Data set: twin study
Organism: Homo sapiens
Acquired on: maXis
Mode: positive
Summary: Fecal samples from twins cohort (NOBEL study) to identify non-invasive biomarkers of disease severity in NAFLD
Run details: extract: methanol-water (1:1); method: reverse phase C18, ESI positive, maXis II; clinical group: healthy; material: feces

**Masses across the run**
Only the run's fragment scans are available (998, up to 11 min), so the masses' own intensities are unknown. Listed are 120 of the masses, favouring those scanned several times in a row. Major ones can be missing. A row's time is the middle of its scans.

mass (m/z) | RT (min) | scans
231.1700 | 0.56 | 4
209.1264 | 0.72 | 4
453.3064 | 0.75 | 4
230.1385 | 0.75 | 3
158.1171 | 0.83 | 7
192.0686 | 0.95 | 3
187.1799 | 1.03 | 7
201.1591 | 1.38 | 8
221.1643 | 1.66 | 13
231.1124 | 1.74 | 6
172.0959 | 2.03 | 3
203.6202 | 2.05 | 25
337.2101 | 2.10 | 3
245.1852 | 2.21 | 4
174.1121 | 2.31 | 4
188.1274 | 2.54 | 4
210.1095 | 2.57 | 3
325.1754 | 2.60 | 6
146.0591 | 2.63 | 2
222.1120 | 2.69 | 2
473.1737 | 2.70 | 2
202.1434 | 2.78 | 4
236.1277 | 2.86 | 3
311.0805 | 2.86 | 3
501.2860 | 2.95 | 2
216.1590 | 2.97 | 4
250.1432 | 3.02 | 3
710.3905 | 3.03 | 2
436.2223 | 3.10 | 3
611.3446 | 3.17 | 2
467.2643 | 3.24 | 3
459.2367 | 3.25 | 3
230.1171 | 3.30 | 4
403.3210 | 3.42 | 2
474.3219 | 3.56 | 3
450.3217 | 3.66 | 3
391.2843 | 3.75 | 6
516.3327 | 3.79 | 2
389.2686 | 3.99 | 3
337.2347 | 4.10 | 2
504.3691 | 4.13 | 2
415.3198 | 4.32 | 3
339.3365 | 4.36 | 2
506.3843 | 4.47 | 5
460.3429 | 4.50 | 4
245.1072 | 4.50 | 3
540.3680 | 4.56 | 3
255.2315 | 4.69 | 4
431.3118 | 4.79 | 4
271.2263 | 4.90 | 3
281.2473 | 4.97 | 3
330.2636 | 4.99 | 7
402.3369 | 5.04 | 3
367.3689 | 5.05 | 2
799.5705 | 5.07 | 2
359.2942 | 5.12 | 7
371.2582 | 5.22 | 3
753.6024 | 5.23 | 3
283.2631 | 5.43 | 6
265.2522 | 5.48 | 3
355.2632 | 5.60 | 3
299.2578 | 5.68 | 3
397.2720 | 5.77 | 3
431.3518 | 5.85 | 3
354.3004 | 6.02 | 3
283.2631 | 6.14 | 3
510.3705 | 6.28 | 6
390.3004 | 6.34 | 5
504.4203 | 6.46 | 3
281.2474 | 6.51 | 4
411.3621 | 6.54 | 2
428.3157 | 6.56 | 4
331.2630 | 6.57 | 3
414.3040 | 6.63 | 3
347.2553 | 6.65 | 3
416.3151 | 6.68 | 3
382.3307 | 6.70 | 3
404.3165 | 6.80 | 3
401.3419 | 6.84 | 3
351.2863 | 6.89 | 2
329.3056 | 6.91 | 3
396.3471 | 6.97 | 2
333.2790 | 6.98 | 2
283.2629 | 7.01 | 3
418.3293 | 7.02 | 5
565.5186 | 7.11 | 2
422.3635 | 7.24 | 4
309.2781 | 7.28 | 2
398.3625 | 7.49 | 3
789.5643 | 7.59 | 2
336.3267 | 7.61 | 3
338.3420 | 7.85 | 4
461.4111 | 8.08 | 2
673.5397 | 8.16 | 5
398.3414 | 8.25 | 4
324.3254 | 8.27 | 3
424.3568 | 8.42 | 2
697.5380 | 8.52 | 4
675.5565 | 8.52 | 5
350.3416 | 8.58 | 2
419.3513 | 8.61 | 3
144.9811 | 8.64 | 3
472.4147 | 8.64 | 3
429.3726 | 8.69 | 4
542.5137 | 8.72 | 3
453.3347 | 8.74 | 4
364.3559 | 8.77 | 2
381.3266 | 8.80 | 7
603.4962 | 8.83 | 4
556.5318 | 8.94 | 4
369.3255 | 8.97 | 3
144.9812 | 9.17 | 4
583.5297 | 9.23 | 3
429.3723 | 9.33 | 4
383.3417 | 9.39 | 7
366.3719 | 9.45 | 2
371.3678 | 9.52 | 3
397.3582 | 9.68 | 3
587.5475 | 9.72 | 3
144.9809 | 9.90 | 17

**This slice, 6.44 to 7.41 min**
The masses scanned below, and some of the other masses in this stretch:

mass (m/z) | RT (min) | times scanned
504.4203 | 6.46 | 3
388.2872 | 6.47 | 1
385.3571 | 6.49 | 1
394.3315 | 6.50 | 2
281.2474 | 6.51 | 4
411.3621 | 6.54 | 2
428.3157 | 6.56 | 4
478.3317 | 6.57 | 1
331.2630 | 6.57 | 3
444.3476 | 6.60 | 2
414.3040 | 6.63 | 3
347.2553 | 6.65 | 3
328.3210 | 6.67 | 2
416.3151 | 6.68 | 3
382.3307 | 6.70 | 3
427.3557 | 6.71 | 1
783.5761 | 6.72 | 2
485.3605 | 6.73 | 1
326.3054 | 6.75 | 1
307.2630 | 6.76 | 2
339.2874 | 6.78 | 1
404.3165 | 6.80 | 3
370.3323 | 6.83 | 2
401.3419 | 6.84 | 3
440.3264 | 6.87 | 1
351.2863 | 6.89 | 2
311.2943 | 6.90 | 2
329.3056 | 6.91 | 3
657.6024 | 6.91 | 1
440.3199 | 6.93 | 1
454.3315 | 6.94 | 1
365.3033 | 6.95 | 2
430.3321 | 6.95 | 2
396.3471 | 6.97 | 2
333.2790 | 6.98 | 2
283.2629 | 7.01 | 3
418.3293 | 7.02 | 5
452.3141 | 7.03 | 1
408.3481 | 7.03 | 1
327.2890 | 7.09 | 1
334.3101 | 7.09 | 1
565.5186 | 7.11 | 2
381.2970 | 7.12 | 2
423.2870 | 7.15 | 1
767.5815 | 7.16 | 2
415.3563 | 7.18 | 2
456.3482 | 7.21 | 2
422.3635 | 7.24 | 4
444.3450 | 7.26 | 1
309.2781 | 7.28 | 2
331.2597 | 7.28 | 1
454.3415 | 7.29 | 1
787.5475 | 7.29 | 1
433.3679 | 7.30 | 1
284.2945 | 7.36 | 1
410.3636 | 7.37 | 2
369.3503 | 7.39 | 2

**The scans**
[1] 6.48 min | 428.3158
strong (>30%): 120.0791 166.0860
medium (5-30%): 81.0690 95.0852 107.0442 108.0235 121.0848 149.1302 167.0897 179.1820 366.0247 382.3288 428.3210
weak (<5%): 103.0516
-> Ion formula C27H42NO3+; adduct and structure open. A better scan would help confirm this.

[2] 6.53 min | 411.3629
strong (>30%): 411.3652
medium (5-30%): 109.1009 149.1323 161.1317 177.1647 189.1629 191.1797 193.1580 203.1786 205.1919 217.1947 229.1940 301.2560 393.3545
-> Low-mass fragments fit 161.1317 C12H17+, 149.1323 C11H17+, 109.1009 C8H13+.

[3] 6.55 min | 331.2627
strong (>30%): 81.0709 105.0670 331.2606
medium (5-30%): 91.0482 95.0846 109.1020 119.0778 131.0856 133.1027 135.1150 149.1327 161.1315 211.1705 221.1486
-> Ion formula C22H35O2+; adduct and structure open.

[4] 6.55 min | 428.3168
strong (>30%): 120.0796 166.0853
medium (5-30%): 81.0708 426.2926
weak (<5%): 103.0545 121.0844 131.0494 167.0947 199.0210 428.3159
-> [M+H]+ of C27H41NO3. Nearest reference: FA 18:2 amide of phenylalanine; the fit is partial. Belongs to N-acyl amide.
Peak formulas, by exact mass:
103.0545 C8H7+
120.0796 C8H10N+
131.0494 C9H7O+
166.0853 C9H12NO2+
428.3159 precursor

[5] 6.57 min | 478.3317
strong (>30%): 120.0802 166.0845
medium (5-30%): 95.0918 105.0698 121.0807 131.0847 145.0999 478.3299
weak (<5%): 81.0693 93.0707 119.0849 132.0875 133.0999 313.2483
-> Level 3: C31H43NO3 | [M+H]+ | FA 22:5 amide of phenylalanine or isomer. Belongs to N-acyl amide.
Peak formulas, by exact mass:
81.0693 C6H9+
105.0698 C8H9+
119.0849 C9H11+
120.0802 C8H10N+
131.0847 C10H11+
133.0999 C10H13+
145.0999 C11H13+
166.0845 C9H12NO2+
478.3299 precursor

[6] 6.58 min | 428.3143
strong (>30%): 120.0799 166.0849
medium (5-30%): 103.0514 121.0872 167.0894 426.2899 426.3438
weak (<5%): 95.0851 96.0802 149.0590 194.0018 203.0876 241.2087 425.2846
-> A weak lead: FA 18:2 amide of phenylalanine, C27H41NO3, [M+H]+. A better scan would help confirm this. Estimated probability 0.64.
Peak formulas, by exact mass:
95.0851 C7H11+
96.0802 C6H10N+
120.0799 C8H10N+
166.0849 C9H12NO2+

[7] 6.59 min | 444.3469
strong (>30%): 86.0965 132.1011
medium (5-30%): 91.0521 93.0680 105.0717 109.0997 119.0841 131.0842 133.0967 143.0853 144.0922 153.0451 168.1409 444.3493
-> A weak lead: FA 22:5 amide of leucine, C28H45NO3, [M+H]+. Estimated probability 0.71.
Peak formulas, by exact mass:
86.0965 C5H12N+
109.0997 C8H13+
119.0841 C9H11+
131.0842 C10H11+
132.1011 C6H14NO2+
143.0853 C11H11+
444.3493 precursor

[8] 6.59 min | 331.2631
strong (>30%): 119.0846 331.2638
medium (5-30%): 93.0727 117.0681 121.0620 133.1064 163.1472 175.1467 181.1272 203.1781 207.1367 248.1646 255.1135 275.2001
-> Ion formula C22H35O2+; adduct and structure open.

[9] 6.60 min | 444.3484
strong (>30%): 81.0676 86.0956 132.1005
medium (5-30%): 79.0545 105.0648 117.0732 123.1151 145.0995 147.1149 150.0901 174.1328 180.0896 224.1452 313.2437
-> Likely formula C28H45NO3 ([M+H]+, ion C28H46NO3+).

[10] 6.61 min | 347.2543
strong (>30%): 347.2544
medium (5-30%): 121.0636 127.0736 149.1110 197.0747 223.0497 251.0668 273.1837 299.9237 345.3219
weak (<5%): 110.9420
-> Tentative composition C20H36NaO3+. This ion alone may not settle the call.

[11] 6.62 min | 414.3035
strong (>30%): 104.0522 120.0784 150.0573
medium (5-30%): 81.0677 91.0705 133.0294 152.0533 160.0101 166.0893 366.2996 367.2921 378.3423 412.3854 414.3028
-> Likely formula C23H43NO3S ([M+H]+, ion C23H44NO3S+). Estimated probability 0.78. Class: Carboxylic acids and derivatives.
Peak formulas, by exact mass:
104.0522 C4H10NS+
150.0573 C5H12NO2S+
166.0893 C6H16NO2S+
366.2996 C22H40NO3+
414.3028 precursor

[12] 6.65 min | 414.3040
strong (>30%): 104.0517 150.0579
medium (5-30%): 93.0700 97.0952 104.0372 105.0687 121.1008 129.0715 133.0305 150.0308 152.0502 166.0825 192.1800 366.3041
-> Probably FA 18:1 amide of methionine, C23H43NO3S, as [M+H]+. Estimated probability 0.76.
Peak formulas, by exact mass:
93.0700 C7H9+
104.0517 C4H10NS+
105.0687 C8H9+
121.1008 C9H13+
133.0305 C5H9O2S+
150.0579 C5H12NO2S+

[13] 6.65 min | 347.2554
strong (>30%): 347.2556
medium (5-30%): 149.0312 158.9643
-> Tentative composition C22H35O3+. A better scan would help confirm this.

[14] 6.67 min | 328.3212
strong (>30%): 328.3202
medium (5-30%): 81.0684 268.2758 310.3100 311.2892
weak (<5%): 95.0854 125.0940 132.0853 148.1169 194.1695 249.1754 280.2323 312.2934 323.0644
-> Ion formula C20H42NO2+; adduct and structure open.

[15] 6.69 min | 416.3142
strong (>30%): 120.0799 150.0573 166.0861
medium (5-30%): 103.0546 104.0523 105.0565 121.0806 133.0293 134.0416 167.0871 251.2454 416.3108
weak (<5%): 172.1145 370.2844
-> Low-mass fragments fit 166.0861 C9H12NO2+, 120.0799 C8H10N+, 103.0546 C8H7+.

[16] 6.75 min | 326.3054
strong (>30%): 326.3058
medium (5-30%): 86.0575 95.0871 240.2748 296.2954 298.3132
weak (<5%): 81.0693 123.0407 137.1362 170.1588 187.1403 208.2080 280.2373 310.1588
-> Tentative composition C20H40NO2+.

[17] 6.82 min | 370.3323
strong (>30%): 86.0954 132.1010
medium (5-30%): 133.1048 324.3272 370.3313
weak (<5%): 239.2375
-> Likely formula C22H43NO3 ([M+H]+, ion C22H44NO3+). Estimated probability 0.98. Class: Carboxylic acids and derivatives.
Peak formulas, by exact mass:
86.0954 C5H12N+
132.1010 C6H14NO2+
370.3313 precursor

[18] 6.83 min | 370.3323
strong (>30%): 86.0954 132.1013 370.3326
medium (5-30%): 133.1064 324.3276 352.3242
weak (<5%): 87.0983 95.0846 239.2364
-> Likely formula C22H43NO3 ([M+H]+, ion C22H44NO3+). Estimated probability 0.97. Class: Carboxylic acids and derivatives.
Peak formulas, by exact mass:
86.0954 C5H12N+
132.1013 C6H14NO2+
239.2364 C16H31O+
370.3326 precursor

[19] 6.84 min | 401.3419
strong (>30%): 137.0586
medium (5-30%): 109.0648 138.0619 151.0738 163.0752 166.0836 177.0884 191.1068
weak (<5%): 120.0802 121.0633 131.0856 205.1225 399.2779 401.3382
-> Ion formula C27H45O2+; adduct and structure open. Estimated probability 0.99. Class: Prenol lipids.
Peak formulas, by exact mass:
109.0648 C7H9O+
121.0633 C8H9O+
137.0586 C8H9O2+
151.0738 C9H11O2+
163.0752 C10H11O2+
191.1068 C12H15O2+
401.3382 precursor

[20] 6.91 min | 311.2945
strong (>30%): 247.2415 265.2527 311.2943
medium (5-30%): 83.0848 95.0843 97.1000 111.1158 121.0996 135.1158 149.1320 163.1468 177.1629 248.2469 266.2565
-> Likely formula C20H38O2 ([M+H]+, ion C20H39O2+). Estimated probability 0.98. Class: Fatty Acyls.
Peak formulas, by exact mass:
83.0848 C6H11+
95.0843 C7H11+
97.1000 C7H13+
111.1158 C8H15+
121.0996 C9H13+
135.1158 C10H15+
149.1320 C11H17+
163.1468 C12H19+
247.2415 C18H31+
265.2527 C18H33O+
311.2943 precursor

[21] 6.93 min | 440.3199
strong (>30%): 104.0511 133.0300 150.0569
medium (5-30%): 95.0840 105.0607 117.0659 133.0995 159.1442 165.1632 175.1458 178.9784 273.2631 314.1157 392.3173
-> Likely formula C25H45NO3S ([M+H]+, ion C25H46NO3S+).

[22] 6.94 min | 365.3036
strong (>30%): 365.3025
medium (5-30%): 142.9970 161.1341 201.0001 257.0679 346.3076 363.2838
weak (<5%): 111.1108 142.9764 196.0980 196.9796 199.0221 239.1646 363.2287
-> Low-mass fragments fit 142.9970 C5H3O5+.

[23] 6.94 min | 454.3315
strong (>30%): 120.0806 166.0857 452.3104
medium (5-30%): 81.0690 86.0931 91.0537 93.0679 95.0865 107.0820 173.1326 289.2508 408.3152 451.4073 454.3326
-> Likely formula C29H43NO3 ([M+H]+, ion C29H44NO3+). Estimated probability 0.97. Class: Carboxylic acids and derivatives.
Peak formulas, by exact mass:
81.0690 C6H9+
91.0537 C7H7+
120.0806 C8H10N+
166.0857 C9H12NO2+
173.1326 C13H17+
289.2508 C20H33O+
454.3326 precursor

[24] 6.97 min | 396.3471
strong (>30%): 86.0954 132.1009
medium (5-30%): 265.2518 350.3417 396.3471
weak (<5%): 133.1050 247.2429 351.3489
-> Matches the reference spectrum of FA 18:1 amide of leucine: C24H45NO3, ion [M+H]+. Belongs to N-acyl amide.
Peak formulas, by exact mass:
86.0954 C5H12N+
132.1009 C6H14NO2+
265.2518 C18H33O+
350.3417 C23H44NO+
396.3471 precursor

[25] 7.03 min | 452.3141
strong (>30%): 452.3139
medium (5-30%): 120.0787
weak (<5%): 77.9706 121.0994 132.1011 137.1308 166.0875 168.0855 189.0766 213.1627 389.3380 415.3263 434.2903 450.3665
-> Tentative composition C27H43NNaO3+. This ion alone may not settle the call.

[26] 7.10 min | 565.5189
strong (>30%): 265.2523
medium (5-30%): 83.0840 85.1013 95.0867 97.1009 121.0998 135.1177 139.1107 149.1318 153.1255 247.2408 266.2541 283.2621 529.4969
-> Ion formula C36H69O4+; adduct and structure open. Estimated probability 1.00.
Peak formulas, by exact mass:
85.1013 C6H13+
97.1009 C7H13+
121.0998 C9H13+
139.1107 C9H15O+
149.1318 C11H17+
247.2408 C18H31+
265.2523 C18H33O+
283.2621 C18H35O2+
529.4969 C36H65O2+

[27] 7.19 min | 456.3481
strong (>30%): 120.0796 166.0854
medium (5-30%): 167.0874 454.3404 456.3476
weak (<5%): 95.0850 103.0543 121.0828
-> A weak lead: FA 20:2 amide of phenylalanine, C29H45NO3, [M+H]+. Estimated probability 0.64.
Peak formulas, by exact mass:
103.0543 C8H7+
120.0796 C8H10N+
166.0854 C9H12NO2+

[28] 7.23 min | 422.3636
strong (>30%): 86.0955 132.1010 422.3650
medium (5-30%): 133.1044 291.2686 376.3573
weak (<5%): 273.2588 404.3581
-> FA 20:2 amide of leucine, C26H47NO3, [M+H]+ (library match). Class: N-acyl amide.
Peak formulas, by exact mass:
86.0955 C5H12N+
132.1010 C6H14NO2+
376.3573 C25H46NO+
422.3650 precursor

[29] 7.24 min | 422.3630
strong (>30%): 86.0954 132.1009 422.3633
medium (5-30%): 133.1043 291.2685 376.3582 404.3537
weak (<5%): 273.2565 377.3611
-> FA 20:2 amide of leucine, C26H47NO3, [M+H]+ (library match). Compound class: N-acyl amide.
Peak formulas, by exact mass:
86.0954 C5H12N+
132.1009 C6H14NO2+
273.2565 C20H33+
291.2685 C20H35O+
422.3633 precursor

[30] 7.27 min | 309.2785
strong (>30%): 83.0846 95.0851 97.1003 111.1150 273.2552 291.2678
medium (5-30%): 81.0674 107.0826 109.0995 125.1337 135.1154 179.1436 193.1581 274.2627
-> Ion formula C20H37O2+; adduct and structure open. Estimated probability 1.00. Class: Fatty Acyls.
Peak formulas, by exact mass:
83.0846 C6H11+
95.0851 C7H11+
97.1003 C7H13+
135.1154 C10H15+
193.1581 C13H21O+
273.2552 C20H33+
274.2627 C20H34+•
291.2678 C20H35O+

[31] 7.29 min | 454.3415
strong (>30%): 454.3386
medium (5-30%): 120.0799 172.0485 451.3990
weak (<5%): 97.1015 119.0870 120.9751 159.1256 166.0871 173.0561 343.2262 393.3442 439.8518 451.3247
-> Low-mass fragments fit 120.0799 C8H10N+, 97.1015 C7H13+.

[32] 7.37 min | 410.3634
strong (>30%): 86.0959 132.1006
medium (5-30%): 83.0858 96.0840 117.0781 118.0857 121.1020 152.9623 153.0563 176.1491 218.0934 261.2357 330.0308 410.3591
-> Likely formula C25H47NO3 ([M+H]+, ion C25H48NO3+). Estimated probability 0.98. Class: Carboxylic acids and derivatives.
Peak formulas, by exact mass:
83.0858 C6H11+
86.0959 C5H12N+
118.0857 C5H12NO2+
132.1006 C6H14NO2+
410.3591 precursor

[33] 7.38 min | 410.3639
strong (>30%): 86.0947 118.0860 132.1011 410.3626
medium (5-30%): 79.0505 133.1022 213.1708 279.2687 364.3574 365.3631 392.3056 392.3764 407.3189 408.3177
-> Likely formula C25H47NO3 ([M+H]+, ion C25H48NO3+). Estimated probability 0.73. Class: Carboxylic acids and derivatives.
Peak formulas, by exact mass:
118.0860 C5H12NO2+
132.1011 C6H14NO2+
364.3574 C24H46NO+
410.3626 precursor

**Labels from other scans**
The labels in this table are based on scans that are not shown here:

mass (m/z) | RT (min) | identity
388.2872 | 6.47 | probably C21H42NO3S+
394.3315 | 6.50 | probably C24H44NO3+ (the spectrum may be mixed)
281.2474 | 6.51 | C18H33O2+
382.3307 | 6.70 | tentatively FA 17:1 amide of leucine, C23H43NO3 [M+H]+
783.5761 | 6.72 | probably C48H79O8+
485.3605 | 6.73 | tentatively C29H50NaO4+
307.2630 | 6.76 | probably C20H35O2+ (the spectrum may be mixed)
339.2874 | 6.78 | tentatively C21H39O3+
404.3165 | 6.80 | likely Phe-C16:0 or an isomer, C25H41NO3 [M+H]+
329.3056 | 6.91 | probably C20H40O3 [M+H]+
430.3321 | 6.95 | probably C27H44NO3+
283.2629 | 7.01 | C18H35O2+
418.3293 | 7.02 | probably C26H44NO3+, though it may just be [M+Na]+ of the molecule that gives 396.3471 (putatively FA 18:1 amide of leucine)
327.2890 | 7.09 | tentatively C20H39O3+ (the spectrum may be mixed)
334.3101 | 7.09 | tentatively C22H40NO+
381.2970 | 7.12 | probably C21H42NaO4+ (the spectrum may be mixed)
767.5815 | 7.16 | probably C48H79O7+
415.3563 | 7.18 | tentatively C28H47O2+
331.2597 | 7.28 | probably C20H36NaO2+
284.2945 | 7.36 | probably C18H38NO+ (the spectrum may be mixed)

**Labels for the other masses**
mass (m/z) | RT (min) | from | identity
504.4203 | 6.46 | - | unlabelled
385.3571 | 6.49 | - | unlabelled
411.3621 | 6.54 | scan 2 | unlabelled
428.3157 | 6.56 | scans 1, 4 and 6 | tentatively FA 18:2 amide of phenylalanine or an isomer, C27H41NO3 [M+H]+
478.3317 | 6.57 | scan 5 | tentatively FA 22:5 amide of phenylalanine or an isomer, C31H43NO3 [M+H]+
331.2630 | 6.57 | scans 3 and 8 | probably C22H35O2+
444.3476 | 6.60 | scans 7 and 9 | tentatively FA 22:5 amide of leucine, C28H45NO3 [M+H]+
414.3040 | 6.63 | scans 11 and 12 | likely FA 18:1 amide of methionine, C23H43NO3S [M+H]+
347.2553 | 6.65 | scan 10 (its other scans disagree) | tentatively C20H36NaO3+
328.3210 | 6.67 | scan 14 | probably C20H42NO2+
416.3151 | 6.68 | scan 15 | unlabelled
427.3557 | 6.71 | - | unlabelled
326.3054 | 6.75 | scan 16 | tentatively C20H40NO2+
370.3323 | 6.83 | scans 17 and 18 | probably C22H43NO3 [M+H]+
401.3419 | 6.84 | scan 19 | C27H45O2+
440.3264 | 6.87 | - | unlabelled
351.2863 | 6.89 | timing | probably [M+Na]+ of the molecule that gives 329.3056 (C20H40O3)
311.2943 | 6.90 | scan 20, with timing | probably [M+H-H2O]+ of the molecule that gives 329.3056 (C20H40O3)
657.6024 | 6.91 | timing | probably [2M+H]+ of the molecule that gives 329.3056 (C20H40O3)
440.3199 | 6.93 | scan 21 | probably C25H45NO3S [M+H]+
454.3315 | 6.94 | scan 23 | probably C29H43NO3 [M+H]+
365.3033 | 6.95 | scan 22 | unlabelled
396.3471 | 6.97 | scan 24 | putatively FA 18:1 amide of leucine, C24H45NO3 [M+H]+
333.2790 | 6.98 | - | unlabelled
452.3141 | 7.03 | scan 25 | tentatively C27H43NNaO3+
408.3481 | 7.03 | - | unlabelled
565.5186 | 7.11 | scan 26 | C36H69O4+
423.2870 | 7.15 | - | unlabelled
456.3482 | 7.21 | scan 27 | tentatively FA 20:2 amide of phenylalanine, C29H45NO3 [M+H]+
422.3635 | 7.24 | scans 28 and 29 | putatively FA 20:2 amide of leucine, C26H47NO3 [M+H]+
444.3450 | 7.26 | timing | probably [M+Na]+ of the molecule that gives 422.3635 (putatively FA 20:2 amide of leucine)
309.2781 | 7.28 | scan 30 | C20H37O2+
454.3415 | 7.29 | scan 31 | unlabelled
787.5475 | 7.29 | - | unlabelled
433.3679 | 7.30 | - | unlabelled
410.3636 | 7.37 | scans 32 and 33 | probably C25H47NO3 [M+H]+
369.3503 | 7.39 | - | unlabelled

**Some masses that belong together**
- At 6.91 min, 4 masses probably come from one molecule, C20H40O3: 329.3056 [M+H]+, 351.2863 [M+Na]+, 311.2943 [M+H-H2O]+ and 657.6024 [2M+H]+.
- At 7.24 min, 2 masses probably come from one molecule, putatively FA 20:2 amide of leucine (C26H47NO3): 422.3635 [M+H]+ and 444.3450 [M+Na]+.